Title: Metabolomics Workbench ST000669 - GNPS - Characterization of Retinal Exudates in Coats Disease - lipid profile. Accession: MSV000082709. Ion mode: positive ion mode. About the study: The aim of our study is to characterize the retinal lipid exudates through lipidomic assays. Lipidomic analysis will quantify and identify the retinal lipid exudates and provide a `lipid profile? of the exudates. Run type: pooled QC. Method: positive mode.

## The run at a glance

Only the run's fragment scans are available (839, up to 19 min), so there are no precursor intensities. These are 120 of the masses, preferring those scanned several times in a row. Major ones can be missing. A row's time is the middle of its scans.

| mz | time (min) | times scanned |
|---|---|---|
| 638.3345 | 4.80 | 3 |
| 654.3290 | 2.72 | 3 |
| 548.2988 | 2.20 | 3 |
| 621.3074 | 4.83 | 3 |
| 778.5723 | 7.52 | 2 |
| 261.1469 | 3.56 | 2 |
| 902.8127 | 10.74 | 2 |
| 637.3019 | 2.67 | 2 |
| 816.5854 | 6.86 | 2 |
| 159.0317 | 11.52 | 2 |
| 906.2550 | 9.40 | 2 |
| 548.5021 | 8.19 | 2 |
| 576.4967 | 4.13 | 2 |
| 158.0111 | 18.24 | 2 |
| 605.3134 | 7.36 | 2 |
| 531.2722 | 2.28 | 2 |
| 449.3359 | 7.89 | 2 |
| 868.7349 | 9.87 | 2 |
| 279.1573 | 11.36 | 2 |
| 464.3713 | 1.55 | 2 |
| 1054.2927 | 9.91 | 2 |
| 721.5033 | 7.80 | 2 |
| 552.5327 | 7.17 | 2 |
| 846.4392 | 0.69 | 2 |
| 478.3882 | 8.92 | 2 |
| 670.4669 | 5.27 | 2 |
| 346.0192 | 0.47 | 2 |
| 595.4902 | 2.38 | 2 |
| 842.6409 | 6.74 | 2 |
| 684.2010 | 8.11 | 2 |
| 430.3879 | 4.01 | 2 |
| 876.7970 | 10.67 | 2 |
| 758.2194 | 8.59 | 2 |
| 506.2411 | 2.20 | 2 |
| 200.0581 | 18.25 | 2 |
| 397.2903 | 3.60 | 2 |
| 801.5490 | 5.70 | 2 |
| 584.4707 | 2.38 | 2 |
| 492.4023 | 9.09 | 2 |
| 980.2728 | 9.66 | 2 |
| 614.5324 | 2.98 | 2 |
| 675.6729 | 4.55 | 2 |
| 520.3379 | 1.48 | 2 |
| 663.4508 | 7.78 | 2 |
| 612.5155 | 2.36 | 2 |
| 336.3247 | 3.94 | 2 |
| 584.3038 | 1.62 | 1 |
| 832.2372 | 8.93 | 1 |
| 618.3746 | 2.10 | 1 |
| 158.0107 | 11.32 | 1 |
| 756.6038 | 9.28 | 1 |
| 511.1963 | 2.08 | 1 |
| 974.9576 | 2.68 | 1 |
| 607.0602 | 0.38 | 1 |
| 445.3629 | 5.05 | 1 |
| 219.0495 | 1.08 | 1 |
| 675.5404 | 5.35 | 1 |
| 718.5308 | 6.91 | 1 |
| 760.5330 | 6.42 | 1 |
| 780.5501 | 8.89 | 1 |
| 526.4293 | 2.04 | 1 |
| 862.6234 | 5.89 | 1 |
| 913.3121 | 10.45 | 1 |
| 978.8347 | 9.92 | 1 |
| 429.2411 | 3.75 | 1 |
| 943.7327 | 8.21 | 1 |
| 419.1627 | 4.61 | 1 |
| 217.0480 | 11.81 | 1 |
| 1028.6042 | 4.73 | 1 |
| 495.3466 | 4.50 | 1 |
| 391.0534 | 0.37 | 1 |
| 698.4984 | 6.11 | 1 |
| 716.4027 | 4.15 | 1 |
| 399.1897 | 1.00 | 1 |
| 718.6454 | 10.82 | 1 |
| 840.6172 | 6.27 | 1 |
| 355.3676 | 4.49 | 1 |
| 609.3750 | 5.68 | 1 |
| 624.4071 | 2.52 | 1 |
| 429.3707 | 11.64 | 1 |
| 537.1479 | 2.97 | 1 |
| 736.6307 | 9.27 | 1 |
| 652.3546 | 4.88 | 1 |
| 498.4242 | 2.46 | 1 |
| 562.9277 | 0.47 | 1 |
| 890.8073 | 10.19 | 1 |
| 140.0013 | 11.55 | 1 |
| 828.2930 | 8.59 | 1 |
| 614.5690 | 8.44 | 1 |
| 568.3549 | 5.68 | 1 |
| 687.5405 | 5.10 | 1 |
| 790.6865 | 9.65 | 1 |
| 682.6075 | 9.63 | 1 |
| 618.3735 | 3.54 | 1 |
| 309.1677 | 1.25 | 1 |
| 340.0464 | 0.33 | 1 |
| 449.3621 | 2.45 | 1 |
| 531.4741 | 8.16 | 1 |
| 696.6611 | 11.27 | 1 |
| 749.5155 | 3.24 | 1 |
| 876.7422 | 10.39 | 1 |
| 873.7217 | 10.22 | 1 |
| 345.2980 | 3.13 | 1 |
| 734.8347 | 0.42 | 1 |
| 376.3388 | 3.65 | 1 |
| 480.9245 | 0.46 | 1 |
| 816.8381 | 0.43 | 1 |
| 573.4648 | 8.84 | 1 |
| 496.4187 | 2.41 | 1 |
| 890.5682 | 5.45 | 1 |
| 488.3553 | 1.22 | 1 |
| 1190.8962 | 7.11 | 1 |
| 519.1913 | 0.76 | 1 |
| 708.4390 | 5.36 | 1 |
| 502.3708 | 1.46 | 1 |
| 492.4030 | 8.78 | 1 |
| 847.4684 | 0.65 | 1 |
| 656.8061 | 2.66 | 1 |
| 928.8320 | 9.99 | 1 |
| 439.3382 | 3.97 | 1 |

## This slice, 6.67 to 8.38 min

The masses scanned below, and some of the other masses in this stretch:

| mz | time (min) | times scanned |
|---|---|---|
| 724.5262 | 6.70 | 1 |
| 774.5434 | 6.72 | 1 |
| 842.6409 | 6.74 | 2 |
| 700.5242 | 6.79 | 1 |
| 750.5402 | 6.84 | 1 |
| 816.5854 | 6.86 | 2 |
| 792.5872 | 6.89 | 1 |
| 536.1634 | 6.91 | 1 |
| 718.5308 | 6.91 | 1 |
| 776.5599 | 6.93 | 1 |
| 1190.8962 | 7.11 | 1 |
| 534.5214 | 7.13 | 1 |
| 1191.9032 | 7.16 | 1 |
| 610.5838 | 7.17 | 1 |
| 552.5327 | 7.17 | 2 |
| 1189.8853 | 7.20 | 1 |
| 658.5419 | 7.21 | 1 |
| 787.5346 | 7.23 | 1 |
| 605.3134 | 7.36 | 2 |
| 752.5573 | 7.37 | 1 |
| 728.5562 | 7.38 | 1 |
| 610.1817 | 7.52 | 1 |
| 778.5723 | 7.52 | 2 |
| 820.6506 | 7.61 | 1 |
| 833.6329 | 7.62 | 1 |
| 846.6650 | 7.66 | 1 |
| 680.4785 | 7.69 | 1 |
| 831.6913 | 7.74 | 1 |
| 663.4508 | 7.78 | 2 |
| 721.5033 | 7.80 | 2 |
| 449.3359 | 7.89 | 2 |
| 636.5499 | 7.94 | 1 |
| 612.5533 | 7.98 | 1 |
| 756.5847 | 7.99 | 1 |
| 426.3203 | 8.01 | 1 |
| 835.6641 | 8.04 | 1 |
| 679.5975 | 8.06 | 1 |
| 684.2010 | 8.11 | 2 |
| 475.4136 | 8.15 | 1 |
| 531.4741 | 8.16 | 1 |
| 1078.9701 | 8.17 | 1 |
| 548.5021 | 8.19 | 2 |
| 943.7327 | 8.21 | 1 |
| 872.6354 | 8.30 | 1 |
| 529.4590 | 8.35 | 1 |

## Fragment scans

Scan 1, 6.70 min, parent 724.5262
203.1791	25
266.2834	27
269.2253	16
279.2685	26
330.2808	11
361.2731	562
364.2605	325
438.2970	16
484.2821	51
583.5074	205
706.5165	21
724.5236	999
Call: A weak lead: PE O-36:5, C41H74NO7P, [M+H]+. Estimated probability 0.59.
Annotated peaks: 203.1791 = C15H23+; 266.2834 = C18H36N+; 279.2685 = C19H35O+; 361.2731 = C23H37O3+; 484.2821 = C25H43NO6P+; 583.5074 = C39H67O3+; 724.5236 = precursor

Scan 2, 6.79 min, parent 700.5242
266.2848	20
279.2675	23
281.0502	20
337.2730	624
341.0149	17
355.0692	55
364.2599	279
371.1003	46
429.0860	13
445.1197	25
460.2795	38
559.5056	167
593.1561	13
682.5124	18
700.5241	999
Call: A weak lead: PE O-34:3, C39H74NO7P, [M+H]+. Estimated probability 0.57.
Annotated peaks: 337.2730 = C21H37O3+; 364.2599 = C18H39NO4P+; 460.2795 = C23H43NO6P+; 559.5056 = C37H67O3+; 700.5241 = precursor

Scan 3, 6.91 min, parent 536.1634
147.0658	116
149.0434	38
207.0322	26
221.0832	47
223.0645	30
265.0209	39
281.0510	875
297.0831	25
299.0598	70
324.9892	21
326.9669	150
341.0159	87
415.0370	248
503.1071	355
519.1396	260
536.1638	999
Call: Likely siloxane background ion. Estimated probability 0.95.

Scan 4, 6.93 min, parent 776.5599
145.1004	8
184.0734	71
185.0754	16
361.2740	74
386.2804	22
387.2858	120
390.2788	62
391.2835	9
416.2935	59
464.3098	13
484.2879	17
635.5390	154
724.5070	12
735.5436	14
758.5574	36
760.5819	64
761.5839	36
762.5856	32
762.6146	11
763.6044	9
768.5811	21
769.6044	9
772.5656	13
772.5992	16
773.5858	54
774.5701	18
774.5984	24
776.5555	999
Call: Best ion formula, uncertain: C45H79NO7P+.

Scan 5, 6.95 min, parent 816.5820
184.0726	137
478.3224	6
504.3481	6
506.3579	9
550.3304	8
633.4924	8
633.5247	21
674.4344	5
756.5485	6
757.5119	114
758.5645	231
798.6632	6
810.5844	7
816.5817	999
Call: Ion C46H84NNaO7P+, likely [M+Na]+ of C46H84NO7P; structure open. Estimated probability 0.76. Likely class: Glycerophospholipids.
Annotated peaks: 757.5119 = C43H75NaO7P+ loss of C3H9N; 758.5645 = C46H79O6P+•; 816.5817 = precursor

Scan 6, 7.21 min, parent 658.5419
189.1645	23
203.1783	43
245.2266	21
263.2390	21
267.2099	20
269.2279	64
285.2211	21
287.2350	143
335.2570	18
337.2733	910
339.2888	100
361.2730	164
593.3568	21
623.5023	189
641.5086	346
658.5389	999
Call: Best ion formula, uncertain: C41H72NO5+.
Annotated peaks: 203.1783 = C15H23+; 269.2279 = C20H29+; 287.2350 = C20H31O+; 337.2733 = C21H37O3+; 339.2888 = C21H39O3+; 361.2730 = C23H37O3+; 623.5023 = C41H67O4+ loss of H2O + NH3; 641.5086 = C41H69O5+ loss of NH3; 658.5389 = precursor

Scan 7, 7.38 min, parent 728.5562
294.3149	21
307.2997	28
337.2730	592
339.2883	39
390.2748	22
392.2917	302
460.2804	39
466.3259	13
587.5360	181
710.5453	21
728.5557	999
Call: A weak lead: PE O-36:3, C41H78NO7P, [M+H]+. Estimated probability 0.52.
Annotated peaks: 307.2997 = C21H39O+; 337.2730 = C21H37O3+; 339.2883 = C21H39O3+; 460.2804 = C23H43NO6P+; 587.5360 = C39H71O3+; 728.5557 = precursor

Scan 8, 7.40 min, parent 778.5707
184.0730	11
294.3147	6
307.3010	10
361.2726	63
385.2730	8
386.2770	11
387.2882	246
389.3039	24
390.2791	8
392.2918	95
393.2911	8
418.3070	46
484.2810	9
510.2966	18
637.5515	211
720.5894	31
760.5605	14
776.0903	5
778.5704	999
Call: A weak lead: PE O-40:6, C45H80NO7P, [M+H]+. Estimated probability 0.55.
Annotated peaks: 184.0730 = C5H15NO4P+; 361.2726 = C23H37O3+; 387.2882 = C25H39O3+; 389.3039 = C25H41O3+; 510.2966 = C27H45NO6P+; 760.5605 = C45H79NO6P+ loss of H2O; 778.5704 = precursor

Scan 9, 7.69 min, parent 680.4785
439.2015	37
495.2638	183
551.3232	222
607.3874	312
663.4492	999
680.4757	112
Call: [M+NH4]+ of C42H63O4P; best candidate, uncertain: Tris(2,4-di-tert-butylphenyl)phosphate, CC(C)(C)c1ccc(OP(=O)(Oc2ccc(C(C)(C)C)cc2C(C)(C)C)Oc2ccc(C(C)(C)C)cc2C(C)(C)C)c(C(C)(C)C)c1. Estimated probability 0.61.
Annotated peaks: 495.2638 = C30H40O4P+; 607.3874 = C38H56O4P+ loss of C4H11N; 663.4492 = C42H64O4P+ loss of NH3; 680.4757 = precursor
Chance of each structure for C42H63O4P [M+NH4]+: Tris(2,4-di-tert-butylphenyl)phosphate, CC(C)(C)c1ccc(OP(=O)(Oc2ccc(C(C)(C)C)cc2C(C)(C)C)Oc2ccc(C(C)(C)C)cc2C(C)(C)C)c(C(C)(C)C)c1 0.61; tris(3,5-ditert-butylphenyl) phosphate, CC(C)(C)c1cc(OP(=O)(Oc2cc(C(C)(C)C)cc(C(C)(C)C)c2)Oc2cc(C(C)(C)C)cc(C(C)(C)C)c2)cc(C(C)(C)C)c1 0.04; none of these 0.35

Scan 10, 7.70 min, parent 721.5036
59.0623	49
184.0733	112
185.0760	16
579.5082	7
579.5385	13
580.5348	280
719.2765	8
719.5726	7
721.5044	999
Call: Best ion formula, uncertain: C44H70N2O4P+. Another ion of the same compound would help confirm this.

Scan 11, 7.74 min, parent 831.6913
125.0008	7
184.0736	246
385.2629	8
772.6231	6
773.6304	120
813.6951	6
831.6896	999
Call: Best ion formula, uncertain: C47H96N2O7P+. Estimated probability 0.65.
Annotated peaks: 184.0736 = C5H15NO4P+; 831.6896 = precursor

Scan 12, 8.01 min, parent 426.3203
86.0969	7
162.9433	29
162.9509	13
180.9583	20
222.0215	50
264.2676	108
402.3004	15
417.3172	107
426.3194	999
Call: Losses from the precursor: C6H10O5 to 264.2676. Low-mass fragments fit 86.0969 C5H12N+. Formula: undetermined. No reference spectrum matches.

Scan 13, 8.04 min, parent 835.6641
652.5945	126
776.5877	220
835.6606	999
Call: Ion C47H93N2NaO6P+, likely [M+Na]+ of C47H93N2O6P; structure open. Estimated probability 0.75.
Annotated peaks: 776.5877 = C44H84NNaO6P+ loss of C3H9N; 835.6606 = precursor

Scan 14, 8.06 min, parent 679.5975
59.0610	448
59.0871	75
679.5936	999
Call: Best ion formula, uncertain: C41H79N2O5+. Another ion of the same compound would help confirm this. Estimated probability 0.80.
Annotated peaks: 59.0610 = C2H7N2+; 679.5936 = precursor

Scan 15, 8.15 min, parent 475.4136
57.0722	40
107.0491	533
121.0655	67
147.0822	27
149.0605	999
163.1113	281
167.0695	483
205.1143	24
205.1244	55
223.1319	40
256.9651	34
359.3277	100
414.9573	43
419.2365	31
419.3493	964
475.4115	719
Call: [M+H]+ of C31H54O3; a weak lead is octadecyl 3-(3-tert-butyl-4-hydroxyphenyl)propanoate, CCCCCCCCCCCCCCCCCCOC(=O)CCc1ccc(O)c(C(C)(C)C)c1 or something close to it. Estimated probability 0.58. Likely class: Fatty Acyls.
Annotated peaks: 107.0491 = C7H7O+; 121.0655 = C8H9O+; 149.0605 = C9H9O2+; 163.1113 = C11H15O+; 167.0695 = C9H11O3+; 223.1319 = C13H19O3+; 359.3277 = C25H43O+; 419.3493 = C27H47O3+ loss of C4H8; 475.4115 = precursor

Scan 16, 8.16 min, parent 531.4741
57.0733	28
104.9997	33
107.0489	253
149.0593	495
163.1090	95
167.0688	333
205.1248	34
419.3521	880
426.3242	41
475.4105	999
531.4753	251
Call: Likely Irganox 1076, CCCCCCCCCCCCCCCCCCOC(=O)CCc1cc(C(C)(C)C)c(O)c(C(C)(C)C)c1 or a close isomer (C35H62O3, [M+H]+). Estimated probability 0.77.
Annotated peaks: 107.0489 = C7H7O+; 149.0593 = C9H9O2+; 167.0688 = C9H11O3+; 419.3521 = C27H47O3+; 475.4105 = C31H55O3+ loss of C4H8; 531.4753 = precursor

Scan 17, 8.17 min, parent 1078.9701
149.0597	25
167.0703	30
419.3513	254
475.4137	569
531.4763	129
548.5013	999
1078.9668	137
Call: Comes out with scan 16, and together they fit one molecule, C35H62O3, as [M+H]+ there and [2M+NH4]+ here. So this ion is probably C70H128NO6+.

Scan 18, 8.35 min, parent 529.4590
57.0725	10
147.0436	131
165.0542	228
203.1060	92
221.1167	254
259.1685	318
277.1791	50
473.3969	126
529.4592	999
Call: [M+H]+ of C35H60O3; a weak lead is CCCCCCCCCCCCCCCCCCOC(=O)C=Cc1cc(C(C)(C)C)c(O)c(C(C)(C)C)c1 or something close to it. Estimated probability 0.69. Likely class: Fatty Acyls.
Annotated peaks: 147.0436 = C9H7O2+; 165.0542 = C9H9O3+; 203.1060 = C13H15O2+; 221.1167 = C13H17O3+; 259.1685 = C17H23O2+; 277.1791 = C17H25O3+; 473.3969 = C31H53O3+ loss of C4H8; 529.4592 = precursor

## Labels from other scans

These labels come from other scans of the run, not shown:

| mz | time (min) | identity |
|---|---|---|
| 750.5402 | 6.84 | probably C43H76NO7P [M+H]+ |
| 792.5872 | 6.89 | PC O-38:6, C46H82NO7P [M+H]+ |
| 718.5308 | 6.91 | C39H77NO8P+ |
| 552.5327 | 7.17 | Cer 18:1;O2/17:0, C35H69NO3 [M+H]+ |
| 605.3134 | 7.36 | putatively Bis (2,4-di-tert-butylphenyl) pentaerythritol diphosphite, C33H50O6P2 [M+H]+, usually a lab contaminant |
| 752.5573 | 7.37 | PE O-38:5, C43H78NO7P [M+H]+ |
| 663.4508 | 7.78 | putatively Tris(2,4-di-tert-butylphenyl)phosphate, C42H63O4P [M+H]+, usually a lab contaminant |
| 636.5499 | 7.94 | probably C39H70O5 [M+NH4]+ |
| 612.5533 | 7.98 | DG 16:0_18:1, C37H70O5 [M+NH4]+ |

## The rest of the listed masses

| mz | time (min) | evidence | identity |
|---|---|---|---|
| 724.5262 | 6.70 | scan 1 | tentatively PE O-36:5, C41H74NO7P [M+H]+ |
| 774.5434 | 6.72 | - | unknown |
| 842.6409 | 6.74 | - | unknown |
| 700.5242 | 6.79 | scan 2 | tentatively PE O-34:3, C39H74NO7P [M+H]+ |
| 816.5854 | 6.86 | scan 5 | probably C46H84NO7P [M+Na]+ |
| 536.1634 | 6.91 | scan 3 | probably a siloxane background ion |
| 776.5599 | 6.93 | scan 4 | tentatively C45H79NO7P+ |
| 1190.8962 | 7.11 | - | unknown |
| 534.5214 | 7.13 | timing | probably [M+H-H2O]+ of the molecule that gives 552.5327 (Cer 18:1;O2/17:0) |
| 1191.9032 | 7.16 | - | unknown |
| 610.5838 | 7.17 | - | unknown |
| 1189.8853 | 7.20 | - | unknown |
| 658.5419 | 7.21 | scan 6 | tentatively C41H72NO5+ |
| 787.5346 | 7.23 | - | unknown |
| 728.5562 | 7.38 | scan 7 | tentatively PE O-36:3, C41H78NO7P [M+H]+ |
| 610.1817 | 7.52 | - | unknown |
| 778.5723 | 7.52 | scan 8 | tentatively PE O-40:6, C45H80NO7P [M+H]+ |
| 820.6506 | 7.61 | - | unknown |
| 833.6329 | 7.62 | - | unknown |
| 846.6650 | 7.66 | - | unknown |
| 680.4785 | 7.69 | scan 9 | tentatively Tris(2,4-di-tert-butylphenyl)phosphate, C42H63O4P [M+NH4]+, usually a lab contaminant |
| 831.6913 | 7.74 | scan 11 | tentatively C47H96N2O7P+ |
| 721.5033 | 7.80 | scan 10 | tentatively C44H70N2O4P+ |
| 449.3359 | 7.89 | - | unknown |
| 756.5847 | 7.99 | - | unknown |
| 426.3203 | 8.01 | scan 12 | unknown |
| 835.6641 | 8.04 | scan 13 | probably C47H93N2O6P [M+Na]+ |
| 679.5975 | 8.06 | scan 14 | tentatively C41H79N2O5+ |
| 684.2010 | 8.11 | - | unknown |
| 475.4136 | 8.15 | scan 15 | tentatively octadecyl 3-(3-tert-butyl-4-hydroxyphenyl)propanoate or an isomer, C31H54O3 [M+H]+, usually a lab contaminant |
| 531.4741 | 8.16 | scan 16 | likely Irganox 1076 or an isomer, C35H62O3 [M+H]+, usually a lab contaminant |
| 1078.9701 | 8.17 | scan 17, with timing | probably [2M+NH4]+ of the molecule that gives 531.4741 (likely Irganox 1076 or an isomer), usually a lab contaminant |
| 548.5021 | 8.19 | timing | probably [M+NH4]+ of the molecule that gives 531.4741 (likely Irganox 1076 or an isomer), usually a lab contaminant |
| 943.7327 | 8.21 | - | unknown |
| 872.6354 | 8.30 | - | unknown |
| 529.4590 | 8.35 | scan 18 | tentatively CCCCCCCCCCCCCCCCCCOC(=O)C=Cc1cc(C(C)(C)C)c(O)c(C(C)(C)C)c1 or an isomer, C35H60O3 [M+H]+, usually a lab contaminant |

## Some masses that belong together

- At 7.17 min, 2 masses probably come from one molecule, Cer 18:1;O2/17:0 (C35H69NO3): 552.5327 [M+H]+ and 534.5214 [M+H-H2O]+.
- At 8.16 min, 3 masses probably come from one molecule, likely Irganox 1076 or an isomer (C35H62O3), usually a lab contaminant: 531.4741 [M+H]+, 548.5021 [M+NH4]+ and 1078.9701 [2M+NH4]+.